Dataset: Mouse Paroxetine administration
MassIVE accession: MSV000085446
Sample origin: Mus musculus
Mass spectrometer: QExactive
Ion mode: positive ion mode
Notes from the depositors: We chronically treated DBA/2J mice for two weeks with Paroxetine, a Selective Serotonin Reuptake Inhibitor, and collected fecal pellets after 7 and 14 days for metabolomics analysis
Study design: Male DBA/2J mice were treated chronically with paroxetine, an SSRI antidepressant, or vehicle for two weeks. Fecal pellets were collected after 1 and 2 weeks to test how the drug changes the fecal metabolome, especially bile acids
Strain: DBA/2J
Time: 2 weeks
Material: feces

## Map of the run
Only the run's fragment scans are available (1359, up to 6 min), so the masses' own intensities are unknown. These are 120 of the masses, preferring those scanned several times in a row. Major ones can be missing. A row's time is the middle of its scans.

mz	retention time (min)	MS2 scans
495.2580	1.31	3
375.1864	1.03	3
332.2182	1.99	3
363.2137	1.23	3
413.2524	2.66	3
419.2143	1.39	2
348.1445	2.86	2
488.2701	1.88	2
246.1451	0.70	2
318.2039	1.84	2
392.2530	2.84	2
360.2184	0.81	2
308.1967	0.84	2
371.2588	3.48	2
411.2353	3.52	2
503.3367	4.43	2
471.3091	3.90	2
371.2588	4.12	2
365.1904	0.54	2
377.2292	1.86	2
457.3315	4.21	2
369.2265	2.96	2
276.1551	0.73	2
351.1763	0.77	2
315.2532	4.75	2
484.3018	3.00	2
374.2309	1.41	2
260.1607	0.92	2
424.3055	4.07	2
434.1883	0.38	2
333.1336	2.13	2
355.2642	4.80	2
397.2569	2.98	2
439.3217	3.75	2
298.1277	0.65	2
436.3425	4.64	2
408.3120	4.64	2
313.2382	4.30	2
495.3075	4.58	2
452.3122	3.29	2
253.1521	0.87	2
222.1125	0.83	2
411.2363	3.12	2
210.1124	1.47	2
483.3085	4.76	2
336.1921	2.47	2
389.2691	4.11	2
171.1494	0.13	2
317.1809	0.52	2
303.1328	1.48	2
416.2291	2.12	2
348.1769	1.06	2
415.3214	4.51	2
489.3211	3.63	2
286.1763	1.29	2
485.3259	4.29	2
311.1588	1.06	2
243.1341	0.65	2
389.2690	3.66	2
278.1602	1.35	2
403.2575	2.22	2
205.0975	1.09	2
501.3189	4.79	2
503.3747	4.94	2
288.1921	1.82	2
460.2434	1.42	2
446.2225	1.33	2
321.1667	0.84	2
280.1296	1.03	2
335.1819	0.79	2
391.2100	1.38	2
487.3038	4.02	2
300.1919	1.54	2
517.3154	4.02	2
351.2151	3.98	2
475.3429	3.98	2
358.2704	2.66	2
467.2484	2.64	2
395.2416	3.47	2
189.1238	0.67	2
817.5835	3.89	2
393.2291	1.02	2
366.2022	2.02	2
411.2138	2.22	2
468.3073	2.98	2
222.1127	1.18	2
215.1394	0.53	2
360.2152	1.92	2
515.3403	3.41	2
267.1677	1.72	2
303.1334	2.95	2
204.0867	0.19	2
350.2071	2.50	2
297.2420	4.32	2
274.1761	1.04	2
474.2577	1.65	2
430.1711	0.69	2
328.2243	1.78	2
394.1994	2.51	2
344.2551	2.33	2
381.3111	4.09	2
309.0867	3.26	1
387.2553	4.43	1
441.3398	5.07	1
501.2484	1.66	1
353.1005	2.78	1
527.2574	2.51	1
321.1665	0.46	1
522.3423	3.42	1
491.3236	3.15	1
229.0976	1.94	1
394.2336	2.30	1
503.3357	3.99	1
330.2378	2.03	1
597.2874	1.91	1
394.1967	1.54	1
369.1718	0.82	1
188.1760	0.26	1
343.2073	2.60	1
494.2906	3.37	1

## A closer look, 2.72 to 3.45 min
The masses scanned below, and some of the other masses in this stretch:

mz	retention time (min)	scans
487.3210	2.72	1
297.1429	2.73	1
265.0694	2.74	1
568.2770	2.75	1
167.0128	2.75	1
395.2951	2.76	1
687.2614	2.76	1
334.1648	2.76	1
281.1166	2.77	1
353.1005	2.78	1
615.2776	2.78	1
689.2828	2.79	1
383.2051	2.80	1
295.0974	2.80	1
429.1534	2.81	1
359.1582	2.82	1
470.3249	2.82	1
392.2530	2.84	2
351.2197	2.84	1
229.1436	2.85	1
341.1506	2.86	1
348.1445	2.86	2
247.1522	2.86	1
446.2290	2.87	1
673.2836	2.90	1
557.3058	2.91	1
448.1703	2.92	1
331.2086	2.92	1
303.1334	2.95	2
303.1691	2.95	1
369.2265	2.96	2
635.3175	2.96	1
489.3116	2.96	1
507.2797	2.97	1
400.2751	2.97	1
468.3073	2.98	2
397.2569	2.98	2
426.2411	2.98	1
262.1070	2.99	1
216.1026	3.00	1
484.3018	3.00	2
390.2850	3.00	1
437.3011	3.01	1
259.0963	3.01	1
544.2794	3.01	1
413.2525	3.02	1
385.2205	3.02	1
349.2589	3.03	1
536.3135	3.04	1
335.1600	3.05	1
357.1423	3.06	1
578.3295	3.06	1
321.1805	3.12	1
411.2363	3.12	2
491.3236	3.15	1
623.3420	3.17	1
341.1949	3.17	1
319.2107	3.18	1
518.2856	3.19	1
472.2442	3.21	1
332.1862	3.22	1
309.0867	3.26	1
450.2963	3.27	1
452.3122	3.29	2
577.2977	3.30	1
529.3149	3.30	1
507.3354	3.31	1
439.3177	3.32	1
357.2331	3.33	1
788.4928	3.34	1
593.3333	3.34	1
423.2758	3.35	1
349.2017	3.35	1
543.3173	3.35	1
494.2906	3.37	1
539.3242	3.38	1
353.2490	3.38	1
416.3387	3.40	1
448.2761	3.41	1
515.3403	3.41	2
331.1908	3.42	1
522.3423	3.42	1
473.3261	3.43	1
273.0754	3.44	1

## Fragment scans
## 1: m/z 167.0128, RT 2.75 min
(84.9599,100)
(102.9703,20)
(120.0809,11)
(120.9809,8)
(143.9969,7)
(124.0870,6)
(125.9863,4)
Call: Probably not a sample metabolite as such: calcium adduct ion, CaC5H7N2O2+. Estimated probability 0.86.

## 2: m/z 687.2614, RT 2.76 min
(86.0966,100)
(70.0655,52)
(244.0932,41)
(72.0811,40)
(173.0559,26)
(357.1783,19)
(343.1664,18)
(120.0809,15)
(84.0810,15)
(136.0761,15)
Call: Fragments with one fitting formula: 136.0761 C8H10NO+, 86.0966 C5H12N+, 84.0810 C5H10N+, 72.0811 C4H10N+, 70.0655 C4H8N+. Possible markers: 86.0966 (leucine or isoleucine immonium), 70.0655 (proline immonium).

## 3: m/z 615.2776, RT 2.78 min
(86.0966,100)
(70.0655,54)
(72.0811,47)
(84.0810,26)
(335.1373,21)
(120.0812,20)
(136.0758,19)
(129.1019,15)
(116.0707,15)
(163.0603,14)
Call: Fragments with one fitting formula: 116.0707 C5H10NO2+, 86.0966 C5H12N+, 84.0810 C5H10N+, 72.0811 C4H10N+, 70.0655 C4H8N+. Possible markers: 86.0966 (leucine or isoleucine immonium), 84.0810 (lysine or pipecolate immonium), 70.0655 (proline immonium).

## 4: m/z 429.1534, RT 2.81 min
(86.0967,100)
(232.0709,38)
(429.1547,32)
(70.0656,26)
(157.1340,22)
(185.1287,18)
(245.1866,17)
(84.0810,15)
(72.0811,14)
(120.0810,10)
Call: Fragments with one fitting formula: 157.1340 C8H17N2O+, 86.0967 C5H12N+, 84.0810 C5H10N+, 72.0811 C4H10N+, 70.0656 C4H8N+. Possible markers: 86.0967 (leucine or isoleucine immonium), 84.0810 (lysine or pipecolate immonium), 70.0656 (proline immonium).

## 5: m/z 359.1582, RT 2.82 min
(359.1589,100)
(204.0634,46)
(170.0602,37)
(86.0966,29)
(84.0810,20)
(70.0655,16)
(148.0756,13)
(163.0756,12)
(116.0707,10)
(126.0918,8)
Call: Fragments with one fitting formula: 126.0918 C7H12NO+, 116.0707 C5H10NO2+, 86.0966 C5H12N+, 84.0810 C5H10N+, 70.0655 C4H8N+. Possible markers: 86.0966 (leucine or isoleucine immonium), 84.0810 (lysine or pipecolate immonium), 70.0655 (proline immonium). Tentative formulas, best first: C12H28N2O8P+ 0.11.

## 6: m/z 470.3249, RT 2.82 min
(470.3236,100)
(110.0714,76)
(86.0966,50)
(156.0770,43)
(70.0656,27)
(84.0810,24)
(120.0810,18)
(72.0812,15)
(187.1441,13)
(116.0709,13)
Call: Fragments with one fitting formula: 116.0709 C5H10NO2+, 86.0966 C5H12N+, 84.0810 C5H10N+, 72.0812 C4H10N+, 70.0656 C4H8N+. Possible markers: 86.0966 (leucine or isoleucine immonium), 84.0810 (lysine or pipecolate immonium), 70.0656 (proline immonium). Tentative formulas, best first: C24H44N3O6+ 0.15.

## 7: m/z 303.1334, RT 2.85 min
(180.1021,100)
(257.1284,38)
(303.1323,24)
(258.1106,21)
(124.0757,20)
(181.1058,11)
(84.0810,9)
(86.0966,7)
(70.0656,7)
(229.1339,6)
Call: Ion formula probably C16H19N2O4+. A better scan would help confirm this. Estimated probability 0.87.
Assigned peaks:
- 303.1323 C16H19N2O4+ (precursor)
- 257.1284 C15H17N2O2+ (loss of CH2O2)
- 229.1339 C14H17N2O+ (loss of C2H2O3)
- 180.1021 C10H14NO2+ (loss of C6H5NO2)
- 124.0757 C7H10NO+ (loss of C9H9NO3)
- 86.0966 C5H12N+
- 84.0810 C5H10N+
- 70.0656 C4H8N+

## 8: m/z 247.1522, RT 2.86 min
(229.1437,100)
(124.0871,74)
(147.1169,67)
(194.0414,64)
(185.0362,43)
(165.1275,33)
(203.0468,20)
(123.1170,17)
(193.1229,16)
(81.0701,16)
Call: Likely formula C12H22O5 ([M+H]+, ion C12H23O5+). Estimated probability 0.82.
Assigned peaks:
- 229.1437 C12H21O4+ (loss of H2O)
- 193.1229 C12H17O2+ (loss of 3 H2O)
- 165.1275 C11H17O+
- 147.1169 C11H15+
- 123.1170 C9H15+ (loss of C3H8O5)
- 81.0701 C6H9+ (loss of C6H14O5)

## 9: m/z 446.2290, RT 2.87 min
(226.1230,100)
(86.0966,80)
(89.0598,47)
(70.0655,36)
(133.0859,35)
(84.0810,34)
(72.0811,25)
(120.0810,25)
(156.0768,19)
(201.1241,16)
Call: Ion formula probably C23H32N3O6+. Estimated probability 0.56.
Assigned peaks:
- 226.1230 C15H16NO+
- 201.1241 C9H17N2O3+
- 156.0768 C6H10N3O2+
- 86.0966 C5H12N+
- 84.0810 C5H10N+
- 72.0811 C4H10N+
- 70.0655 C4H8N+

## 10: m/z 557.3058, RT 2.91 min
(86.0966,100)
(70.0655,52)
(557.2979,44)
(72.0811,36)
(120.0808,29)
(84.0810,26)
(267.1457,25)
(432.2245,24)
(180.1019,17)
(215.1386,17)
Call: Fragments with one fitting formula: 86.0966 C5H12N+, 84.0810 C5H10N+, 72.0811 C4H10N+, 70.0655 C4H8N+. Possible markers: 86.0966 (leucine or isoleucine immonium), 84.0810 (lysine or pipecolate immonium), 70.0655 (proline immonium).

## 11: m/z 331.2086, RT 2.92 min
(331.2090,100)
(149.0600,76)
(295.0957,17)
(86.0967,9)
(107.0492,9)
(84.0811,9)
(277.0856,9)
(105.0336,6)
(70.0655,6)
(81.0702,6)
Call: Fragments with one fitting formula: 86.0967 C5H12N+, 84.0811 C5H10N+, 81.0702 C6H9+, 70.0655 C4H8N+.

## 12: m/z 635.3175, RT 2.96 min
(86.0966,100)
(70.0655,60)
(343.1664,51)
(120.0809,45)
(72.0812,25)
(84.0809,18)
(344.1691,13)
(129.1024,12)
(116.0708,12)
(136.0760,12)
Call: Fragments with one fitting formula: 116.0708 C5H10NO2+, 86.0966 C5H12N+, 84.0809 C5H10N+, 72.0812 C4H10N+, 70.0655 C4H8N+. Possible markers: 86.0966 (leucine or isoleucine immonium), 84.0809 (lysine or pipecolate immonium), 70.0655 (proline immonium).

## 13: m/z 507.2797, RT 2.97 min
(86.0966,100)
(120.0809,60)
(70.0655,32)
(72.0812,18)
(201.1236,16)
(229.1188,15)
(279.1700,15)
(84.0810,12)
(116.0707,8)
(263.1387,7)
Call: Likely formula C25H38N4O7 ([M+H]+, ion C25H39N4O7+). Estimated probability 0.97. Class: Polypeptides.
Assigned peaks:
- 279.1700 C15H23N2O3+
- 263.1387 C14H19N2O3+
- 229.1188 C10H17N2O4+
- 201.1236 C9H17N2O3+
- 116.0707 C5H10NO2+
- 86.0966 C5H12N+
- 84.0810 C5H10N+
- 72.0812 C4H10N+
- 70.0655 C4H8N+

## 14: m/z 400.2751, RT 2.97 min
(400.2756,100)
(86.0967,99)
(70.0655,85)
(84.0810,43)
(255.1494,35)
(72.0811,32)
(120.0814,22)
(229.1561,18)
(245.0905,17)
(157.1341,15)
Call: Fragments with one fitting formula: 157.1341 C8H17N2O+, 86.0967 C5H12N+, 84.0810 C5H10N+, 72.0811 C4H10N+, 70.0655 C4H8N+. Possible markers: 86.0967 (leucine or isoleucine immonium), 84.0810 (lysine or pipecolate immonium), 70.0655 (proline immonium).

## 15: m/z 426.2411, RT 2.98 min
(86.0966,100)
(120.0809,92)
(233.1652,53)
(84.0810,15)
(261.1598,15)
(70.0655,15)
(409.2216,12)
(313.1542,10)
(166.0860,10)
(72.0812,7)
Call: Likely formula C24H31N3O4 ([M+H]+, ion C24H32N3O4+). Estimated probability 0.99. Class: Polypeptides.
Assigned peaks:
- 313.1542 C18H21N2O3+ (loss of C6H11NO)
- 261.1598 C15H21N2O2+ (loss of C9H11NO2)
- 233.1652 C14H21N2O+ (loss of C10H11NO3)
- 166.0860 C9H12NO2+
- 86.0966 C5H12N+
- 84.0810 C5H10N+
- 72.0812 C4H10N+
- 70.0655 C4H8N+
Structure candidates for C24H31N3O4 [M+H]+, most likely first:
- Ile-Phe-Phe, CCC(C)C(N)C(=O)NC(Cc1ccccc1)C(=O)NC(Cc1ccccc1)C(=O)O: 44%
- Leu-Phe-Phe, CC(C)CC(N)C(=O)NC(Cc1ccccc1)C(=O)NC(Cc1ccccc1)C(=O)O: 9%
- other: 47%

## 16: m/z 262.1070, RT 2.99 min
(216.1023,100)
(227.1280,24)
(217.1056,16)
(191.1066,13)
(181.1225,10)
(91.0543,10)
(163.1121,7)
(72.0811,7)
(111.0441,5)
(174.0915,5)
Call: Likely formula C14H15NO4 ([M+H]+, ion C14H16NO4+). Estimated probability 0.95.
Assigned peaks:
- 216.1023 C13H14NO2+ (loss of CH2O2)
- 191.1066 C12H15O2+ (loss of C2HNO2)
- 174.0915 C11H12NO+ (loss of C3H4O3)
- 163.1121 C11H15O+ (loss of C3HNO3)
- 111.0441 C6H7O2+ (loss of C8H9NO2)
- 91.0543 C7H7+ (loss of C7H9NO4)
- 72.0811 C4H10N+ (loss of C10H6O4)

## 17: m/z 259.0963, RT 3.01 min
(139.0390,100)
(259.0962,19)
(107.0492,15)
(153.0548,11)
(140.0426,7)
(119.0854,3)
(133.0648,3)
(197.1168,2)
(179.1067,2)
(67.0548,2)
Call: Likely formula C15H14O4 ([M+H]+, ion C15H15O4+). Estimated probability 0.89.
Assigned peaks:
- 259.0962 C15H15O4+ (precursor)
- 153.0548 C8H9O3+ (loss of C7H6O)
- 139.0390 C7H7O3+ (loss of C8H8O)
- 107.0492 C7H7O+ (loss of C8H8O3)
Structure candidates for C15H14O4 [M+H]+, most likely first:
- Apigeniflavan, Oc1ccc(C2CCc3c(O)cc(O)cc3O2)cc1: 13%
- 5'-Hydroxyequol, Oc1ccc(C2COc3cc(O)cc(O)c3C2)cc1: 11%
- other: 76%

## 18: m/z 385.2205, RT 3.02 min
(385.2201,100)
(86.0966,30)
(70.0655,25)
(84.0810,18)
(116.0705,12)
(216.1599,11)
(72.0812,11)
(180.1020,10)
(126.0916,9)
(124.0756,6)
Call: Fragments with one fitting formula: 116.0705 C5H10NO2+, 86.0966 C5H12N+, 84.0810 C5H10N+, 72.0812 C4H10N+, 70.0655 C4H8N+. Possible markers: 86.0966 (leucine or isoleucine immonium), 84.0810 (lysine or pipecolate immonium), 70.0655 (proline immonium).

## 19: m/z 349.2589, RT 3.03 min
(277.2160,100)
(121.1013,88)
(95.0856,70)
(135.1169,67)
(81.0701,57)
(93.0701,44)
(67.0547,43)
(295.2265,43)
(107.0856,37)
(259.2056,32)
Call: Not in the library, but it fragments like FA 18:1;O2 offset by +34.0055 = +H2O2. Formula C18H36O6, [M+H]+. The formula is firmer than the structure.
Assigned peaks:
- 295.2265 C18H31O3+ (loss of 3 H2O)
- 135.1169 C10H15+
- 121.1013 C9H13+
- 107.0856 C8H11+
- 95.0856 C7H11+
- 93.0701 C7H9+
- 81.0701 C6H9+
- 67.0547 C5H7+

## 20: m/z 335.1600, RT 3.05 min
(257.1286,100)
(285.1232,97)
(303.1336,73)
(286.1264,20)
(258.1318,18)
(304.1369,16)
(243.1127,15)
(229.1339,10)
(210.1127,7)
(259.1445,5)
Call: Likely formula C17H22N2O5 ([M+H]+, ion C17H23N2O5+). Estimated probability 0.99.
Assigned peaks:
- 303.1336 C16H19N2O4+ (loss of CH4O)
- 285.1232 C16H17N2O3+
- 259.1445 C15H19N2O2+ (loss of C2H4O3)
- 257.1286 C15H17N2O2+ (loss of C2H6O3)
- 243.1127 C14H15N2O2+ (loss of C3H8O3)
- 229.1339 C14H17N2O+ (loss of C3H6O4)
- 210.1127 C11H16NO3+ (loss of C6H7NO2)

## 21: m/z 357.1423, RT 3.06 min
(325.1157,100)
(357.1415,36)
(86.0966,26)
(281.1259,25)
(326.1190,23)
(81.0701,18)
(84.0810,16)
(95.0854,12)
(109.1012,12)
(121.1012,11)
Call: Appears at about the same time as scan 20, and together they fit one molecule, C17H22N2O5, as [M+H]+ there and [M+Na]+ here. So this ion is probably C17H22N2NaO5+.
Assigned peaks:
- 357.1415 C17H22N2NaO5+ (precursor)
- 325.1157 C16H18N2NaO4+ (loss of CH4O)
- 281.1259 C15H18N2NaO2+ (loss of C2H4O3)
- 121.1012 C9H13+
- 109.1012 C8H13+
- 95.0854 C7H11+
- 86.0966 C5H12N+
- 84.0810 C5H10N+
- 81.0701 C6H9+

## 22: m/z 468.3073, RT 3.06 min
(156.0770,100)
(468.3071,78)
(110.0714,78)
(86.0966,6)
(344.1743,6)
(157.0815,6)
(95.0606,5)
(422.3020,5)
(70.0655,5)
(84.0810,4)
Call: Likely formula C24H41N3O6 ([M+H]+, ion C24H42N3O6+). Estimated probability 0.94. Class: Carboxylic acids and derivatives.
Assigned peaks:
- 468.3071 C24H42N3O6+ (precursor)
- 422.3020 C23H40N3O4+ (loss of CH2O2)
- 156.0770 C6H10N3O2+
- 110.0714 C5H8N3+
- 95.0606 C5H7N2+
- 86.0966 C5H12N+
- 84.0810 C5H10N+
- 70.0655 C4H8N+

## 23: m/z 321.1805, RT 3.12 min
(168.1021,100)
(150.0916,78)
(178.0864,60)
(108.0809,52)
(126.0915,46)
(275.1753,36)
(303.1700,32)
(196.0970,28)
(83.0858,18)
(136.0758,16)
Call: Likely formula C17H24N2O4 ([M+H]+, ion C17H25N2O4+). Estimated probability 0.92.
Assigned peaks:
- 303.1700 C17H23N2O3+ (loss of H2O)
- 275.1753 C16H23N2O2+ (loss of CH2O2)
- 196.0970 C10H14NO3+ (loss of C7H11NO)
- 178.0864 C10H12NO2+ (loss of C7H13NO2)
- 168.1021 C9H14NO2+ (loss of C8H11NO2)
- 150.0916 C9H12NO+ (loss of C8H13NO3)
- 136.0758 C8H10NO+ (loss of C9H15NO3)
- 126.0915 C7H12NO+ (loss of C10H13NO3)
- 108.0809 C7H10N+
- 83.0858 C6H11+

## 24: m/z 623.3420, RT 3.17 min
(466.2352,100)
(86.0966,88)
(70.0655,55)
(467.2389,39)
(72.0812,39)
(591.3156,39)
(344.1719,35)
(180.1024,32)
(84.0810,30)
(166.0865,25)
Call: Likely formula C34H46N4O7 ([M+H]+, ion C34H47N4O7+). Estimated probability 0.71.
Assigned peaks:
- 591.3156 C33H43N4O6+ (loss of CH4O)
- 466.2352 C26H32N3O5+ (loss of C8H15NO2)
- 344.1719 C16H26NO7+
- 180.1024 C10H14NO2+
- 166.0865 C9H12NO2+
- 86.0966 C5H12N+
- 84.0810 C5H10N+
- 72.0812 C4H10N+
- 70.0655 C4H8N+

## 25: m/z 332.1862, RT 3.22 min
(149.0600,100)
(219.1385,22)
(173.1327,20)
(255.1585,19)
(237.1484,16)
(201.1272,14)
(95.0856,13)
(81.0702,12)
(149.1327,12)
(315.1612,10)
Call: Ion formula probably C19H26NO4+. The call may need more than this one scan. Estimated probability 0.52.
Assigned peaks:
- 315.1612 C19H23O4+ (loss of NH3)
- 255.1585 C14H23O4+ (loss of C5H3N)
- 237.1484 C14H21O3+ (loss of C5H5NO)
- 219.1385 C14H19O2+ (loss of C5H7NO2)
- 201.1272 C14H17O+ (loss of C5H9NO3)
- 173.1327 C13H17+ (loss of C6H9NO4)
- 149.1327 C11H17+ (loss of C8H9NO4)
- 149.0600 C9H9O2+ (loss of C10H17NO2)
- 95.0856 C7H11+
- 81.0702 C6H9+

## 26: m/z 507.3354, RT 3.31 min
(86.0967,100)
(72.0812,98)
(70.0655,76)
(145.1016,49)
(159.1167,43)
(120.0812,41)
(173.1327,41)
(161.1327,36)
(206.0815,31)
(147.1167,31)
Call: Fragments with one fitting formula: 173.1327 C13H17+, 161.1327 C12H17+, 159.1167 C12H15+, 147.1167 C11H15+, 145.1016 C11H13+, 86.0967 C5H12N+, 72.0812 C4H10N+, 70.0655 C4H8N+. Possible markers: 86.0967 (leucine or isoleucine immonium), 70.0655 (proline immonium).

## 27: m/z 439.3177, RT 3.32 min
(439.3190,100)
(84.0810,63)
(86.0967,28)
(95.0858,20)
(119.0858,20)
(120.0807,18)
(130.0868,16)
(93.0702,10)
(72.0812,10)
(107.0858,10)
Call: The ion is C24H43N2O5+. Estimated probability 1.00.
Assigned peaks:
- 439.3190 C24H43N2O5+ (precursor)
- 130.0868 C6H12NO2+
- 119.0858 C9H11+
- 107.0858 C8H11+
- 95.0858 C7H11+
- 93.0702 C7H9+
- 86.0967 C5H12N+
- 84.0810 C5H10N+
- 72.0812 C4H10N+

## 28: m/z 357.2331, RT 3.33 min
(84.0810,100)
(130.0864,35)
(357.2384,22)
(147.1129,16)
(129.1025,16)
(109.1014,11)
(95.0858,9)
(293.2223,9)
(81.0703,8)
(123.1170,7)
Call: Fragments with one fitting formula: 147.1129 C6H15N2O2+, 123.1170 C9H15+, 109.1014 C8H13+, 95.0858 C7H11+, 84.0810 C5H10N+, 81.0703 C6H9+. Possible markers: 84.0810 (lysine or pipecolate immonium).

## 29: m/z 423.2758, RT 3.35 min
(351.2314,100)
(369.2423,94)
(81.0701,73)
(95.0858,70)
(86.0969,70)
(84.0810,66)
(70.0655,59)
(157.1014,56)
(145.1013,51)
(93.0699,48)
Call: Fragments with one fitting formula: 157.1014 C12H13+, 145.1013 C11H13+, 95.0858 C7H11+, 93.0699 C7H9+, 86.0969 C5H12N+, 84.0810 C5H10N+, 81.0701 C6H9+, 70.0655 C4H8N+. Possible markers: 84.0810 (lysine or pipecolate immonium), 70.0655 (proline immonium). Tentative formulas, best first: C25H35N4O2+ 0.48.

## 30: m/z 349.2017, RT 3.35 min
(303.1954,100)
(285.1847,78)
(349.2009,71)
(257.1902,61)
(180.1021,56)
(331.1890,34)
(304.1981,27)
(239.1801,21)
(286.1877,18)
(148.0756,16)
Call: Likely formula C20H28O5 ([M+H]+, ion C20H29O5+). Estimated probability 0.98.
Assigned peaks:
- 349.2009 C20H29O5+ (precursor)
- 331.1890 C20H27O4+ (loss of H2O)
- 303.1954 C19H27O3+ (loss of CH2O2)
- 285.1847 C19H25O2+ (loss of CH2O2 + H2O)
- 257.1902 C18H25O+ (loss of C2H4O4)
- 239.1801 C18H23+ (loss of C2H6O5)
Structure candidates for C20H28O5 [M+H]+, most likely first:
- Gibberellin A53, C=C1CC23CC1(O)CCC2C1(C)CCCC(C)(C(=O)O)C1C3C(=O)O: 9%
- C=C1CC23CC1CCC2C1(CO)CCCC(C)(C(=O)O)C1C3C(=O)O: 7%
- C=C1CC2(C=O)CC1CCC2C1(C)CCCC(C)(C(=O)O)C1C(=O)O: 3%
- other: 81%

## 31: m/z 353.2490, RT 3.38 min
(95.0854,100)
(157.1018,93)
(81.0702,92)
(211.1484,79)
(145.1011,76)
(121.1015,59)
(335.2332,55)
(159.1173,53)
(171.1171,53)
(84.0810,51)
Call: Fragments with one fitting formula: 171.1171 C13H15+, 159.1173 C12H15+, 157.1018 C12H13+, 145.1011 C11H13+, 121.1015 C9H13+, 95.0854 C7H11+, 84.0810 C5H10N+, 81.0702 C6H9+. Possible markers: 84.0810 (lysine or pipecolate immonium).

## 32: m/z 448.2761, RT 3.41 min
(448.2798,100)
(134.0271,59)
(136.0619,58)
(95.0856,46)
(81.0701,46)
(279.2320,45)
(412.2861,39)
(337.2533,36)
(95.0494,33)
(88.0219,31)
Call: Fragments with one fitting formula: 95.0856 C7H11+, 81.0701 C6H9+.

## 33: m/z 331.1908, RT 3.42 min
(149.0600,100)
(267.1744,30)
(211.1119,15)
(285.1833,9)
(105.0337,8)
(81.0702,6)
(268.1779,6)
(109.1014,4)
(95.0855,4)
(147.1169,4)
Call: The ion is C20H27O4+. Estimated probability 0.99.
Assigned peaks:
- 267.1744 C19H23O+ (loss of CH2O2 + H2O)
- 211.1119 C15H15O+ (loss of C5H12O3)
- 149.0600 C9H9O2+ (loss of C11H18O2)
- 109.1014 C8H13+
- 105.0337 C7H5O+
- 95.0855 C7H11+
- 81.0702 C6H9+

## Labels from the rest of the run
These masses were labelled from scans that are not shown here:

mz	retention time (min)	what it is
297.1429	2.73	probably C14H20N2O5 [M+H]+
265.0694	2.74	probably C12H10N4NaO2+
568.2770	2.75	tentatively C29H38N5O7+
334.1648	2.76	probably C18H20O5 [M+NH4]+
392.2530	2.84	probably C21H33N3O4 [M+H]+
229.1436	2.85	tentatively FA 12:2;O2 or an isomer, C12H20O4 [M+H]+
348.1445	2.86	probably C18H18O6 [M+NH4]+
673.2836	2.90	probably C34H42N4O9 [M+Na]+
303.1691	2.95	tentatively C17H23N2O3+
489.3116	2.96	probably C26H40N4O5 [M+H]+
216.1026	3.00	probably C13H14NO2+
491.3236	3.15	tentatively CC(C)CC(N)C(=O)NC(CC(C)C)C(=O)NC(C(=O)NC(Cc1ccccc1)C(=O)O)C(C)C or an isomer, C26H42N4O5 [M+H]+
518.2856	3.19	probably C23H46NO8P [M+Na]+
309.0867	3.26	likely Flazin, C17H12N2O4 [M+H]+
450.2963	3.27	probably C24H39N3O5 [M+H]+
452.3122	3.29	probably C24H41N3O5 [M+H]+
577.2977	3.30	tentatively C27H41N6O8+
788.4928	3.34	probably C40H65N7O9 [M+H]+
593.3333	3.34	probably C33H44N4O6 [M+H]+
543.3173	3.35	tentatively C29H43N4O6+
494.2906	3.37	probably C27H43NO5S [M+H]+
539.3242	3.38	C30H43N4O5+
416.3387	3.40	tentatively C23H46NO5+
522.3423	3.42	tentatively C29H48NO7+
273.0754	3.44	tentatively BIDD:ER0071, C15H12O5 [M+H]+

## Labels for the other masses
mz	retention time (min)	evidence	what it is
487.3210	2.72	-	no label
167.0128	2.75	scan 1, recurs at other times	probably a calcium adduct ion (perhaps background, or a peak's tail)
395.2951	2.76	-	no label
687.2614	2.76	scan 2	no label
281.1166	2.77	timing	probably [M+H-2H2O]+ of the molecule that gives 334.1648 (C18H20O5)
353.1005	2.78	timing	probably [M+Na]+ of the molecule that gives 348.1445 (C18H18O6)
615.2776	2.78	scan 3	no label
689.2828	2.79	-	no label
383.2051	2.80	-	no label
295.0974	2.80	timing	probably [M+H-2H2O]+ of the molecule that gives 348.1445 (C18H18O6)
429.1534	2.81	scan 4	no label
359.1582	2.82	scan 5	no label
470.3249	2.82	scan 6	no label
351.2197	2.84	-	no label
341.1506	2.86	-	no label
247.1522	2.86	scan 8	probably C12H22O5 [M+H]+
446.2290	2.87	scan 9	tentatively C23H32N3O6+
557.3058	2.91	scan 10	no label
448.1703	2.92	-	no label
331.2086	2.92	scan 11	no label
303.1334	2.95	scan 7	tentatively C16H19N2O4+
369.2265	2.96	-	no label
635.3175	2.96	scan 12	no label
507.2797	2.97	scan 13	probably C25H38N4O7 [M+H]+
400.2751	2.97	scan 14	no label
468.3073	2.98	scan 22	probably C24H41N3O6 [M+H]+
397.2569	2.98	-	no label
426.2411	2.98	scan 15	probably C24H31N3O4 [M+H]+
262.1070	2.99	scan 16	probably C14H15NO4 [M+H]+
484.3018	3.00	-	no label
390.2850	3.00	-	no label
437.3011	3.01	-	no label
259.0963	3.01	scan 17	probably C15H14O4 [M+H]+
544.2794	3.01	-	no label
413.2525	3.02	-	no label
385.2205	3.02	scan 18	no label
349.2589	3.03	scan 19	probably C18H36O6 [M+H]+
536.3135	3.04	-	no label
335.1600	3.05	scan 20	probably C17H22N2O5 [M+H]+
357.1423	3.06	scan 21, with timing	probably [M+Na]+ of the molecule that gives 335.1600 (C17H22N2O5)
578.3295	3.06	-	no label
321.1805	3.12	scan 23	probably C17H24N2O4 [M+H]+
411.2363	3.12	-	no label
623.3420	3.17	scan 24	probably C34H46N4O7 [M+H]+
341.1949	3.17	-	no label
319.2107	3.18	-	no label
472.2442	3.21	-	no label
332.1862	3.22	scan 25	tentatively C19H26NO4+
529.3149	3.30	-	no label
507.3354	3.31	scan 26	no label
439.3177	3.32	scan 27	C24H43N2O5+
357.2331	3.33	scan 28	no label
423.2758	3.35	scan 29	no label
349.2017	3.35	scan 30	probably C20H28O5 [M+H]+
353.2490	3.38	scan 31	no label
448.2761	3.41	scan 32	no label
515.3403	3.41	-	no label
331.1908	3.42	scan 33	C20H27O4+
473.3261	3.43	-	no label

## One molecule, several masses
- At 2.76 min, 2 masses probably come from one molecule, C18H20O5: 334.1648 [M+NH4]+ and 281.1166 [M+H-2H2O]+.
- At 2.86 min, 3 masses probably come from one molecule, C18H18O6: 348.1445 [M+NH4]+, 353.1005 [M+Na]+ and 295.0974 [M+H-2H2O]+.
- At 3.05 min, 2 masses probably come from one molecule, C17H22N2O5: 335.1600 [M+H]+ and 357.1423 [M+Na]+.